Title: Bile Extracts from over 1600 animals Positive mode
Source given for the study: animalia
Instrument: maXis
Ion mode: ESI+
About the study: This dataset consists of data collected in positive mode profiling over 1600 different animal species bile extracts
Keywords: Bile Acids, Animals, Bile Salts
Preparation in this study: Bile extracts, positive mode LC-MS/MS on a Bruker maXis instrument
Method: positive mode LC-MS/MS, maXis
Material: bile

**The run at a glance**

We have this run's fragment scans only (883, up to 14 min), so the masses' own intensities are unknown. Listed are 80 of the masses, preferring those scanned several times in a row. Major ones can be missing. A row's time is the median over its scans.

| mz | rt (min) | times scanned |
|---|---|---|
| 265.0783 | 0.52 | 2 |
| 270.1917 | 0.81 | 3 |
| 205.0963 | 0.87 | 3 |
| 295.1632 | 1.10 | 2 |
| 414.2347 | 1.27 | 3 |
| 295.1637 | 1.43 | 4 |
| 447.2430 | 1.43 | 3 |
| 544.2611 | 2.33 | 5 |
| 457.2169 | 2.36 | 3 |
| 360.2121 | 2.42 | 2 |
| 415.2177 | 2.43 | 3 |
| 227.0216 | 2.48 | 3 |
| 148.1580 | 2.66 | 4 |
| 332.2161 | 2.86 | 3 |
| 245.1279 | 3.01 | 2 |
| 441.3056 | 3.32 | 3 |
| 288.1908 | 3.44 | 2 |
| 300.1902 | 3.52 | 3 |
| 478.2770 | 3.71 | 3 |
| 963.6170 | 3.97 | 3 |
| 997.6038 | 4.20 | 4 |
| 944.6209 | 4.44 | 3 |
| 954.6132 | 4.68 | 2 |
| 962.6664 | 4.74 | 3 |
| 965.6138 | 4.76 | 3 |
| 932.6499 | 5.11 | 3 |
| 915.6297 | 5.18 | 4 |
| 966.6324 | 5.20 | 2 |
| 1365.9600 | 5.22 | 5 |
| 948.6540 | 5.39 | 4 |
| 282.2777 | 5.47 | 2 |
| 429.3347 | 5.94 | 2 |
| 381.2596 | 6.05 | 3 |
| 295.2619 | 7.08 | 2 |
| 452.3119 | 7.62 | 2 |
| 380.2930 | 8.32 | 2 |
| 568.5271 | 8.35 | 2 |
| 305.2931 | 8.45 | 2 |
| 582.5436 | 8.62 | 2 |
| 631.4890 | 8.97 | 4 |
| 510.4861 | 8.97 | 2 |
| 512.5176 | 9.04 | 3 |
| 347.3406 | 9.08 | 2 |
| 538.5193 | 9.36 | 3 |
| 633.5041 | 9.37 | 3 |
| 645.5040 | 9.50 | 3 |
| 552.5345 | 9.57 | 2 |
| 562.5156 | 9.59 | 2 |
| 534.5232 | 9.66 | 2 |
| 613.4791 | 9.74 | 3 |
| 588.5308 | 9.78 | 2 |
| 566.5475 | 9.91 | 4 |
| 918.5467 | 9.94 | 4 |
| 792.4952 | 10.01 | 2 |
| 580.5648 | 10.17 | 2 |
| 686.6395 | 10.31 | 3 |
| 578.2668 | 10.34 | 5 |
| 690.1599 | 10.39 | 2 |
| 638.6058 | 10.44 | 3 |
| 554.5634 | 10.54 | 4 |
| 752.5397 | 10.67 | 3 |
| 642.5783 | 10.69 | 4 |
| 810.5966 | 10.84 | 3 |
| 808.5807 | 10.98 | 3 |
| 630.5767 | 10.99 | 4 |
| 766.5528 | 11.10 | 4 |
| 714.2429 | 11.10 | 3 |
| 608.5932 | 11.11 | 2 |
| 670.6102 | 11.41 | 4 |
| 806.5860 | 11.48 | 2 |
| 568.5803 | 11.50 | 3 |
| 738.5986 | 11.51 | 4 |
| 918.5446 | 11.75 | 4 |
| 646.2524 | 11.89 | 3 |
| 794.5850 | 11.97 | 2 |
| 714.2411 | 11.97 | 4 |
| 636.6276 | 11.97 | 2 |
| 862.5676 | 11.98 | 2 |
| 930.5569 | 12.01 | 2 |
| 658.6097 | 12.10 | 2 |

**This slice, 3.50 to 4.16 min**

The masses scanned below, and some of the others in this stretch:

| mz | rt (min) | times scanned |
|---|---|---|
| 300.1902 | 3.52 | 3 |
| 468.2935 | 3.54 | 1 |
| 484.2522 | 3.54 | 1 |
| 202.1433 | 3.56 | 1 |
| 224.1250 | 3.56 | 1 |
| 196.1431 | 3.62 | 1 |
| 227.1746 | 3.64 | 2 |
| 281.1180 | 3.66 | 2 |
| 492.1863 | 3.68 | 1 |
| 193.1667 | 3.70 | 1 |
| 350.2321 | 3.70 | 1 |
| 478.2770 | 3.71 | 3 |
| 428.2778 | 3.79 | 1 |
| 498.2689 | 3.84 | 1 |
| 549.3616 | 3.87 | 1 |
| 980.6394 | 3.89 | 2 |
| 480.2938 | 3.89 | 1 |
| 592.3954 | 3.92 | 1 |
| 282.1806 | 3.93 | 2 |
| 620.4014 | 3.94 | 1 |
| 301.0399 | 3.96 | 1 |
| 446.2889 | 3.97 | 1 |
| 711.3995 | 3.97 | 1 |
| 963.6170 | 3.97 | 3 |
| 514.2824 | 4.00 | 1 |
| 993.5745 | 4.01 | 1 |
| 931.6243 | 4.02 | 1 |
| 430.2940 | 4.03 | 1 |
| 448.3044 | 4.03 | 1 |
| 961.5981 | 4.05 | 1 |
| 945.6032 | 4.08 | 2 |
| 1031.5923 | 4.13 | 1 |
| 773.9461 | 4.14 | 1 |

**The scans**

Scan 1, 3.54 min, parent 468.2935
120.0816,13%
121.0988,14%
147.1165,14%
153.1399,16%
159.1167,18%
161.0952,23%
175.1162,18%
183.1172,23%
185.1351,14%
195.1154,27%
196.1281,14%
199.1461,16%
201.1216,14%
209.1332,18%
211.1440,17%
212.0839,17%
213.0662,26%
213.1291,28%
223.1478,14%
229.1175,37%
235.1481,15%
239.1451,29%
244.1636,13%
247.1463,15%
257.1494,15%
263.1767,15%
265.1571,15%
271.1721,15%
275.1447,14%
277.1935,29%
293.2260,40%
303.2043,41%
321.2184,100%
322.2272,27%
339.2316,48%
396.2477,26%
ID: Fragments with one fitting formula: 159.1167 C12H15+, 147.1165 C11H15+.

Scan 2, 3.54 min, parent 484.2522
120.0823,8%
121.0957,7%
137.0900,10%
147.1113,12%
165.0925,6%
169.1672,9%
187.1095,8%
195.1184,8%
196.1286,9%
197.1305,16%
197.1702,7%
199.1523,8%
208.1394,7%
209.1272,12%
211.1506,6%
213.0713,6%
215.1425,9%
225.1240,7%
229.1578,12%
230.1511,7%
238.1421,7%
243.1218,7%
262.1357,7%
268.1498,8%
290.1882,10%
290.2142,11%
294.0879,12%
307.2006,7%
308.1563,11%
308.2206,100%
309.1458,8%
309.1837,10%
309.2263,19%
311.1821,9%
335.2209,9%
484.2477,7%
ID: Mass differences fit C6H8O6 to 308.2206. Fragments with one fitting formula: 169.1672 C10H21N2+.

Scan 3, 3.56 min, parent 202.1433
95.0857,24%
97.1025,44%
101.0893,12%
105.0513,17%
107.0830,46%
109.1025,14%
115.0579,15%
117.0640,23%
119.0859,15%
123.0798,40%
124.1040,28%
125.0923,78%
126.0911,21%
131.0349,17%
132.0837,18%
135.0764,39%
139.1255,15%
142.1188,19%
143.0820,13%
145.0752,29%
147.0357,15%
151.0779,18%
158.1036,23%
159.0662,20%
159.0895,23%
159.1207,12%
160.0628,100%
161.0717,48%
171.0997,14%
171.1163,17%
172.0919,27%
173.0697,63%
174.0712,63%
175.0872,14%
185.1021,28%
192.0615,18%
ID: Tentative composition C10H20NO3+. Much of the strong signal is not assigned to this ion.

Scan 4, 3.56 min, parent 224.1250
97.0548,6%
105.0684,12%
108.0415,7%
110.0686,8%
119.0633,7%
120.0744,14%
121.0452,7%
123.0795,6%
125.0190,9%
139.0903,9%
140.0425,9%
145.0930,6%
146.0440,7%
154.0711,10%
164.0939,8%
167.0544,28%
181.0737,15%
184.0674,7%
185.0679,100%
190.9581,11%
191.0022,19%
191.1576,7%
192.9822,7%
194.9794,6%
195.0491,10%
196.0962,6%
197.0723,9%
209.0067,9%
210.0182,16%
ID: Tentative composition C10H19NNaO3+. This ion alone may not settle the call. Much of the strong signal is not assigned to this ion.

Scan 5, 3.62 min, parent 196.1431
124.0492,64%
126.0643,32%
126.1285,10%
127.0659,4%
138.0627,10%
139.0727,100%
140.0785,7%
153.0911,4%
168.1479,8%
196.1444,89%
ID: Likely formula C10H17N3O ([M+H]+, ion C10H18N3O+).
Chance of each structure for C10H17N3O [M+H]+: CCCCCC=C1C(=O)NC(=N)N1C (in silico) (15%); 4-[[methyl(pentyl)amino]methylidene]-1H-imidazol-5-one, CCCCCN(C)C=C1N=CNC1=O (6%); 2-amino-4-methyl-5-(3-methylbutyl)-1H-pyrimidin-6-one, Cc1nc(N)[nH]c(=O)c1CCC(C)C (4%); not listed (75%)
Fragment ions: 124.0492 = C5H6N3O+ (loss of C5H12); 126.0643 = C5H8N3O+ (loss of C5H10); 168.1479 = C9H18N3+ (loss of CO); 196.1444 = C10H18N3O+ precursor

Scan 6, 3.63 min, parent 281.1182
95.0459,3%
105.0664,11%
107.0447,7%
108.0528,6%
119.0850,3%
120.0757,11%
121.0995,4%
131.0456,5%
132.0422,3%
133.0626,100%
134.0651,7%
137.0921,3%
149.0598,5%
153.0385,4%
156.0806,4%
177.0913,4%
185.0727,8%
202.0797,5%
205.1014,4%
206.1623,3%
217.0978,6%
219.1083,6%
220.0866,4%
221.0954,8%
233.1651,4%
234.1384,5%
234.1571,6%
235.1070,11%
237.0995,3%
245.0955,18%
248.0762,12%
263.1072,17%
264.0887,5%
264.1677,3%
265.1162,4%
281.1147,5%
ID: Composition C18H17O3+; not identified further.
Chance of each structure for C18H18O4 [M+H-H2O]+: Enterolactone, O=C1OCC(Cc2cccc(O)c2)C1Cc1cccc(O)c1 (28%); not listed (72%)
Fragment ions: 133.0626 = C9H9O+ (loss of C9H8O2); 149.0598 = C9H9O2+ (loss of C9H8O); 217.0978 = C17H13+ (loss of CH2O2 + H2O); 221.0954 = C16H13O+ (loss of C2H4O2); 245.0955 = C18H13O+ (loss of 2 H2O); 263.1072 = C18H15O2+ (loss of H2O); 281.1147 = C18H17O3+ precursor

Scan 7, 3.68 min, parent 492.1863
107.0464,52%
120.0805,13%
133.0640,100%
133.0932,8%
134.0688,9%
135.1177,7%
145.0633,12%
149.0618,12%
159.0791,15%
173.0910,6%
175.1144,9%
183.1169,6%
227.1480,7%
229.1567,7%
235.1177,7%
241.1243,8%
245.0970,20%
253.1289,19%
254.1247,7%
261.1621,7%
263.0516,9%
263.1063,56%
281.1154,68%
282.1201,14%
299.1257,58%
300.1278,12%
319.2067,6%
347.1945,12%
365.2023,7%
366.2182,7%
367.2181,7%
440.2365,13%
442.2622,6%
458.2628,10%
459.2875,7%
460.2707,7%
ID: Tentatively Enterolactone 3''-glucuronide, O=C1OCC(Cc2cccc(OC3OC(C(=O)O)C(O)C(O)C3O)c2)C1Cc1cccc(O)c1 or a related isomer (C24H26O10, [M+NH4]+). Class: Lignan glycosides.
Chance of each structure for C24H26O10 [M+NH4]+: Enterolactone 3''-glucuronide, O=C1OCC(Cc2cccc(OC3OC(C(=O)O)C(O)C(O)C3O)c2)C1Cc1cccc(O)c1 (25%); Enterolactone 3'-glucuronide, O=C1OCC(Cc2cccc(O)c2)C1Cc1cccc(OC2OC(C(=O)O)C(O)C(O)C2O)c1 (24%); not listed (51%)
Fragment ions: 133.0640 = C9H9O+; 145.0633 = C10H9O+; 159.0791 = C11H11O+; 183.1169 = C14H15+; 229.1567 = C16H21O+; 235.1177 = C10H19O6+; 261.1621 = C20H21+; 263.0516 = C13H11O6+; 263.1063 = C18H15O2+; 281.1154 = C18H17O3+; 299.1257 = C18H19O4+ (loss of C6H11NO6)

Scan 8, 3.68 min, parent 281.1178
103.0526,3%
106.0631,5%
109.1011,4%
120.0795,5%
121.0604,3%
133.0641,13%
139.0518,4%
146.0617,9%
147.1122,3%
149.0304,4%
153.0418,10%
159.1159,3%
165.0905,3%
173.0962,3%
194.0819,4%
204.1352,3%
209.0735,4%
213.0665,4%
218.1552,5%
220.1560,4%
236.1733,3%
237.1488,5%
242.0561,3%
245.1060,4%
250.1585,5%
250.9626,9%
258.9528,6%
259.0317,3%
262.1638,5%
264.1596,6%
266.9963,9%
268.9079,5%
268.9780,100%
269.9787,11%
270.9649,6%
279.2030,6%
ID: Tentative composition C18H17O3+. This scan alone may not settle the call. Much of the strong signal is not assigned to this ion.

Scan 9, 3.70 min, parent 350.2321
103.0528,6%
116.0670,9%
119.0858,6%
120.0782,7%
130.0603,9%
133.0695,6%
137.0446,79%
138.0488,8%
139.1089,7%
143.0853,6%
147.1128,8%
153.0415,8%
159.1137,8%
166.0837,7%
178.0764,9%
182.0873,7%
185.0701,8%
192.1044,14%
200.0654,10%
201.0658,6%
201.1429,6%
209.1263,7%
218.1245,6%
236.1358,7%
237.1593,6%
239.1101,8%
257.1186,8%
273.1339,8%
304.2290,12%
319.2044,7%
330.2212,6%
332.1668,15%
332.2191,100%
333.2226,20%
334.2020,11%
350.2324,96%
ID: Tentative composition C20H32NO4+.

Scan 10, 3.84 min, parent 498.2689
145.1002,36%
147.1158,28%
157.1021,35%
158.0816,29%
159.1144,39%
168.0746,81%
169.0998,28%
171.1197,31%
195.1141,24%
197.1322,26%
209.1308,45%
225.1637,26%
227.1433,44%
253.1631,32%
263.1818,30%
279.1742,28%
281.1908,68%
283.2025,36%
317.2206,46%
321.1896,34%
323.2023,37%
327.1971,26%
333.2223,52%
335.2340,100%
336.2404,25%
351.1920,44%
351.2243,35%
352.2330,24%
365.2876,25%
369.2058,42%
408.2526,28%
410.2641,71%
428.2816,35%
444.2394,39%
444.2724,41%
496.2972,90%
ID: Tentative composition C25H40NO9+.
Fragment ions: 145.1002 = C11H13+; 147.1158 = C11H15+; 158.0816 = C7H12NO3+; 159.1144 = C12H15+; 169.0998 = C13H13+; 195.1141 = C15H15+; 197.1322 = C15H17+; 209.1308 = C16H17+; 225.1637 = C17H21+; 227.1433 = C16H19O+; 253.1631 = C11H25O6+; 263.1818 = C13H27O5+; 283.2025 = C20H27O+; 321.1896 = C15H29O7+ (loss of C10H11NO2); 323.2023 = C15H31O7+ (loss of C10H9NO2); 327.1971 = C14H31O8+ (loss of C11H9NO); 335.2340 = C24H31O+; 351.1920 = C23H27O3+; 352.2330 = C16H34NO7+ (loss of C9H6O2); 369.2058 = C23H29O4+; 444.2394 = C25H34NO6+ (loss of 3 H2O)

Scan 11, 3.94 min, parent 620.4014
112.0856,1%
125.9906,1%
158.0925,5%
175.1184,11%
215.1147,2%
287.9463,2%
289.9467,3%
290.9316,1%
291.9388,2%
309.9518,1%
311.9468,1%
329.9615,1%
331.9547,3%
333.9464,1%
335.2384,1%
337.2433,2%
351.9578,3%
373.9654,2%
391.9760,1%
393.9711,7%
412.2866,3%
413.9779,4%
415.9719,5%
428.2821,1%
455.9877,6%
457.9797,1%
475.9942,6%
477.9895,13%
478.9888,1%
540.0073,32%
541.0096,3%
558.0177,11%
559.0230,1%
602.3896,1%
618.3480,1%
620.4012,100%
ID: Tentative composition C32H54N5O7+. This ion alone may not settle the call.

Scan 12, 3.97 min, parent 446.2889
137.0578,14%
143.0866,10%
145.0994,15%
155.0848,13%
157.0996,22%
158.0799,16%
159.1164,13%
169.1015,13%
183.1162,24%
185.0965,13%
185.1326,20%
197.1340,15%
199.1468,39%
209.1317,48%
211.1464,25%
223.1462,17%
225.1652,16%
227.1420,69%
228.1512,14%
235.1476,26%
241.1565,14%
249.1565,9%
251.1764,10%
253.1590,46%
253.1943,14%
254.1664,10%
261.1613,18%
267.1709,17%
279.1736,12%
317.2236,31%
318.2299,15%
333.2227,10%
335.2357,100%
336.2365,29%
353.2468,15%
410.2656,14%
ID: Composition C26H40NO5+; not identified further. Class: Steroids and steroid derivatives.
Fragment ions: 137.0578 = C8H9O2+; 145.0994 = C11H13+; 155.0848 = C12H11+; 157.0996 = C12H13+; 158.0799 = C7H12NO3+; 159.1164 = C12H15+; 169.1015 = C13H13+; 183.1162 = C14H15+; 185.0965 = C13H13O+; 185.1326 = C14H17+; 199.1468 = C15H19+; 209.1317 = C16H17+; 211.1464 = C16H19+; 223.1462 = C17H19+; 227.1420 = C16H19O+; 235.1476 = C18H19+; 241.1565 = C17H21O+; 251.1764 = C19H23+ (loss of C7H17NO5); 253.1590 = C18H21O+ (loss of C8H19NO4); 253.1943 = C19H25+ (loss of C7H15NO5); 267.1709 = C19H23O+ (loss of C7H17NO4); 317.2236 = C24H29+; 335.2357 = C24H31O+; 353.2468 = C24H33O2+ (loss of C2H7NO3); 410.2656 = C26H36NO3+ (loss of 2 H2O)

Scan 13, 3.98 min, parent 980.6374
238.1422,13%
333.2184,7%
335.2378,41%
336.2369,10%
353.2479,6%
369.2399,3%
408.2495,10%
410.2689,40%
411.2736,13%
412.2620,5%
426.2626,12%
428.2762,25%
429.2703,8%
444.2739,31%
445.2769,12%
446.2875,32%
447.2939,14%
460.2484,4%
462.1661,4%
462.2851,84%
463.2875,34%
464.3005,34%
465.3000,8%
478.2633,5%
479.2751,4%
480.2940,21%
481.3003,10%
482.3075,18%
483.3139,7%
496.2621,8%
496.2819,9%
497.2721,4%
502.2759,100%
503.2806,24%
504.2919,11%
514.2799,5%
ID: Likely formula C26H43NO7 ([2M+NH4]+, ion C52H90N3O14+). Class: Steroids and steroid derivatives. This ion alone may not settle the call.
Fragment ions: 238.1422 = C13H20NO3+; 333.2184 = C24H29O+; 336.2369 = C16H34NO6+; 426.2626 = C26H36NO4+; 483.3139 = C23H47O10+

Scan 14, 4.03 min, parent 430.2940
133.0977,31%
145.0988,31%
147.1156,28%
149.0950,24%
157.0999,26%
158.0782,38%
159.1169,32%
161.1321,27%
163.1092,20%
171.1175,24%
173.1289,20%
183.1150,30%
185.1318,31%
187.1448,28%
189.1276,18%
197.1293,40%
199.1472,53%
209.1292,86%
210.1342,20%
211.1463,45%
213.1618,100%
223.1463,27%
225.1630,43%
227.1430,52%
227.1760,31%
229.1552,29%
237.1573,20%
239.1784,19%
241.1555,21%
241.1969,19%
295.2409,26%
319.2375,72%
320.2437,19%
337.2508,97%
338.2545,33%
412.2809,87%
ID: Composition C26H40NO4+; not identified further. Class: Steroids and steroid derivatives.
Fragment ions: 145.0988 = C11H13+; 147.1156 = C11H15+; 149.0950 = C10H13O+; 157.0999 = C12H13+; 159.1169 = C12H15+; 161.1321 = C12H17+; 163.1092 = C11H15O+; 183.1150 = C14H15+; 185.1318 = C14H17+; 189.1276 = C13H17O+; 199.1472 = C15H19+; 209.1292 = C16H17+; 211.1463 = C16H19+; 213.1618 = C16H21+; 223.1463 = C17H19+; 225.1630 = C17H21+; 227.1430 = C16H19O+; 227.1760 = C17H23+; 229.1552 = C16H21O+; 239.1784 = C18H23+ (loss of C8H17NO4); 241.1555 = C17H21O+ (loss of C9H19NO3); 295.2409 = C22H31+ (loss of C4H9NO4); 319.2375 = C24H31+; 337.2508 = C24H33O+ (loss of C2H7NO3); 412.2809 = C26H38NO3+ (loss of H2O)

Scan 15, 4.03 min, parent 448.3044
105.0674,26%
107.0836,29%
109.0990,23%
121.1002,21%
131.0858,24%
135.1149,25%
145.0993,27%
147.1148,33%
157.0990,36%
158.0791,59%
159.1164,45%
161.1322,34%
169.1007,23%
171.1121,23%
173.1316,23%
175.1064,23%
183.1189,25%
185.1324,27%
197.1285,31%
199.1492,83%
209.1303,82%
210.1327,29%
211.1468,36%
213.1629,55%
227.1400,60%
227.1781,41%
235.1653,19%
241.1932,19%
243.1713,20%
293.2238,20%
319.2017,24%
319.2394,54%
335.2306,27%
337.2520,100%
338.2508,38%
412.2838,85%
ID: [M+H-H2O]+ of C26H43NO6: glycocholic acid, CC(CCC(=O)NCC(=O)O)C1CCC2C3C(O)CC4CC(O)CCC4(C)C3CC(O)C12C, or an isomer much like it. Class: Steroids and steroid derivatives.
Chance of each structure for C26H43NO6 [M+H-H2O]+: glycocholic acid, CC(CCC(=O)NCC(=O)O)C1CCC2C3C(O)CC4CC(O)CCC4(C)C3CC(O)C12C (46%); CC(CCC(=O)NCC(=O)O)C1CCC2C3(O)CCC4CC(O)CCC4(C)C3CC(O)C12C (9%); not listed (45%)
Fragment ions: 107.0836 = C8H11+; 109.0990 = C8H13+; 121.1002 = C9H13+; 131.0858 = C10H11+; 135.1149 = C10H15+; 145.0993 = C11H13+; 147.1148 = C11H15+; 157.0990 = C12H13+; 158.0791 = C7H12NO3+; 159.1164 = C12H15+; 161.1322 = C12H17+; 169.1007 = C13H13+; 173.1316 = C13H17+; 185.1324 = C14H17+; 209.1303 = C16H17+; 211.1468 = C16H19+; 213.1629 = C16H21+; 227.1400 = C16H19O+; 227.1781 = C17H23+; 241.1932 = C18H25+; 243.1713 = C17H23O+; 319.2017 = C23H27O+; 319.2394 = C24H31+; 337.2520 = C24H33O+; 412.2838 = C26H38NO3+ (loss of 2 H2O)

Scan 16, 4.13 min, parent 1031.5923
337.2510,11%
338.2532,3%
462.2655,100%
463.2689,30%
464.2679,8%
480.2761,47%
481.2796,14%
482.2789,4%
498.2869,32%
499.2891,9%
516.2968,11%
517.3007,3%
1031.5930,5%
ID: Composition C52H91N2O14S2+; not identified further. Class: Steroids and steroid derivatives.

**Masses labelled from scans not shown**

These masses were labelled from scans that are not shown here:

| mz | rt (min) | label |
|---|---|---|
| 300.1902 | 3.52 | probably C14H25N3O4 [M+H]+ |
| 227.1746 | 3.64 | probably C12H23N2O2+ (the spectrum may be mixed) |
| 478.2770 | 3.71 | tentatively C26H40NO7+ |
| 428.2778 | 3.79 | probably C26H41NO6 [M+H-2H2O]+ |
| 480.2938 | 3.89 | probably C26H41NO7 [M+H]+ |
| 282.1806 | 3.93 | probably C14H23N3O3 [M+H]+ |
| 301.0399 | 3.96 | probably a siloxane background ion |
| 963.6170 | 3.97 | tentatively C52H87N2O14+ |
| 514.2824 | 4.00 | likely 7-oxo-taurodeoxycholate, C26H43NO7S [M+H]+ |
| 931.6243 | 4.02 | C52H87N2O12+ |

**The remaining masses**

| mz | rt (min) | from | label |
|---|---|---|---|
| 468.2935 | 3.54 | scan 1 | unassigned |
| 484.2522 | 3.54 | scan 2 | unassigned |
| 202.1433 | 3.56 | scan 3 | tentatively C10H20NO3+ (the spectrum may be mixed) |
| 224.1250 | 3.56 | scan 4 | tentatively C10H19NNaO3+ (the spectrum may be mixed) |
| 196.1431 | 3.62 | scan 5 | probably C10H17N3O [M+H]+ |
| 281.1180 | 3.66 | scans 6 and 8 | C18H17O3+ |
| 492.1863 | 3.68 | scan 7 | tentatively Enterolactone 3''-glucuronide or an isomer, C24H26O10 [M+NH4]+ |
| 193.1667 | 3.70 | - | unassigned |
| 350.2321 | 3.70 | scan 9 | tentatively C20H32NO4+ |
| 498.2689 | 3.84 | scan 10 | tentatively C25H40NO9+ |
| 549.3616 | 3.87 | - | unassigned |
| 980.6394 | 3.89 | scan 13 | probably C26H43NO7 [2M+NH4]+ |
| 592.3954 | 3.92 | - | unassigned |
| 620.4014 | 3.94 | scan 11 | tentatively C32H54N5O7+ |
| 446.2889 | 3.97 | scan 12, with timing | probably [M+H-2H2O]+ of the molecule that gives 980.6394 (C26H43NO7) |
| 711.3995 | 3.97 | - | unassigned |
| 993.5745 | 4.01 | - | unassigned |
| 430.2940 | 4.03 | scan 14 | C26H40NO4+ |
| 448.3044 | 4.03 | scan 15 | glycocholic acid or an isomer, C26H43NO6 [M+H-H2O]+ |
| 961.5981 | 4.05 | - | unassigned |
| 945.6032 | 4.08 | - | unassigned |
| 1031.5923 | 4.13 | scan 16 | C52H91N2O14S2+ |
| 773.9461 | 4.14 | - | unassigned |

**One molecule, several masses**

- At 3.89 min, 2 masses probably come from one molecule, C26H43NO7: 980.6394 [2M+NH4]+ and 446.2889 [M+H-2H2O]+.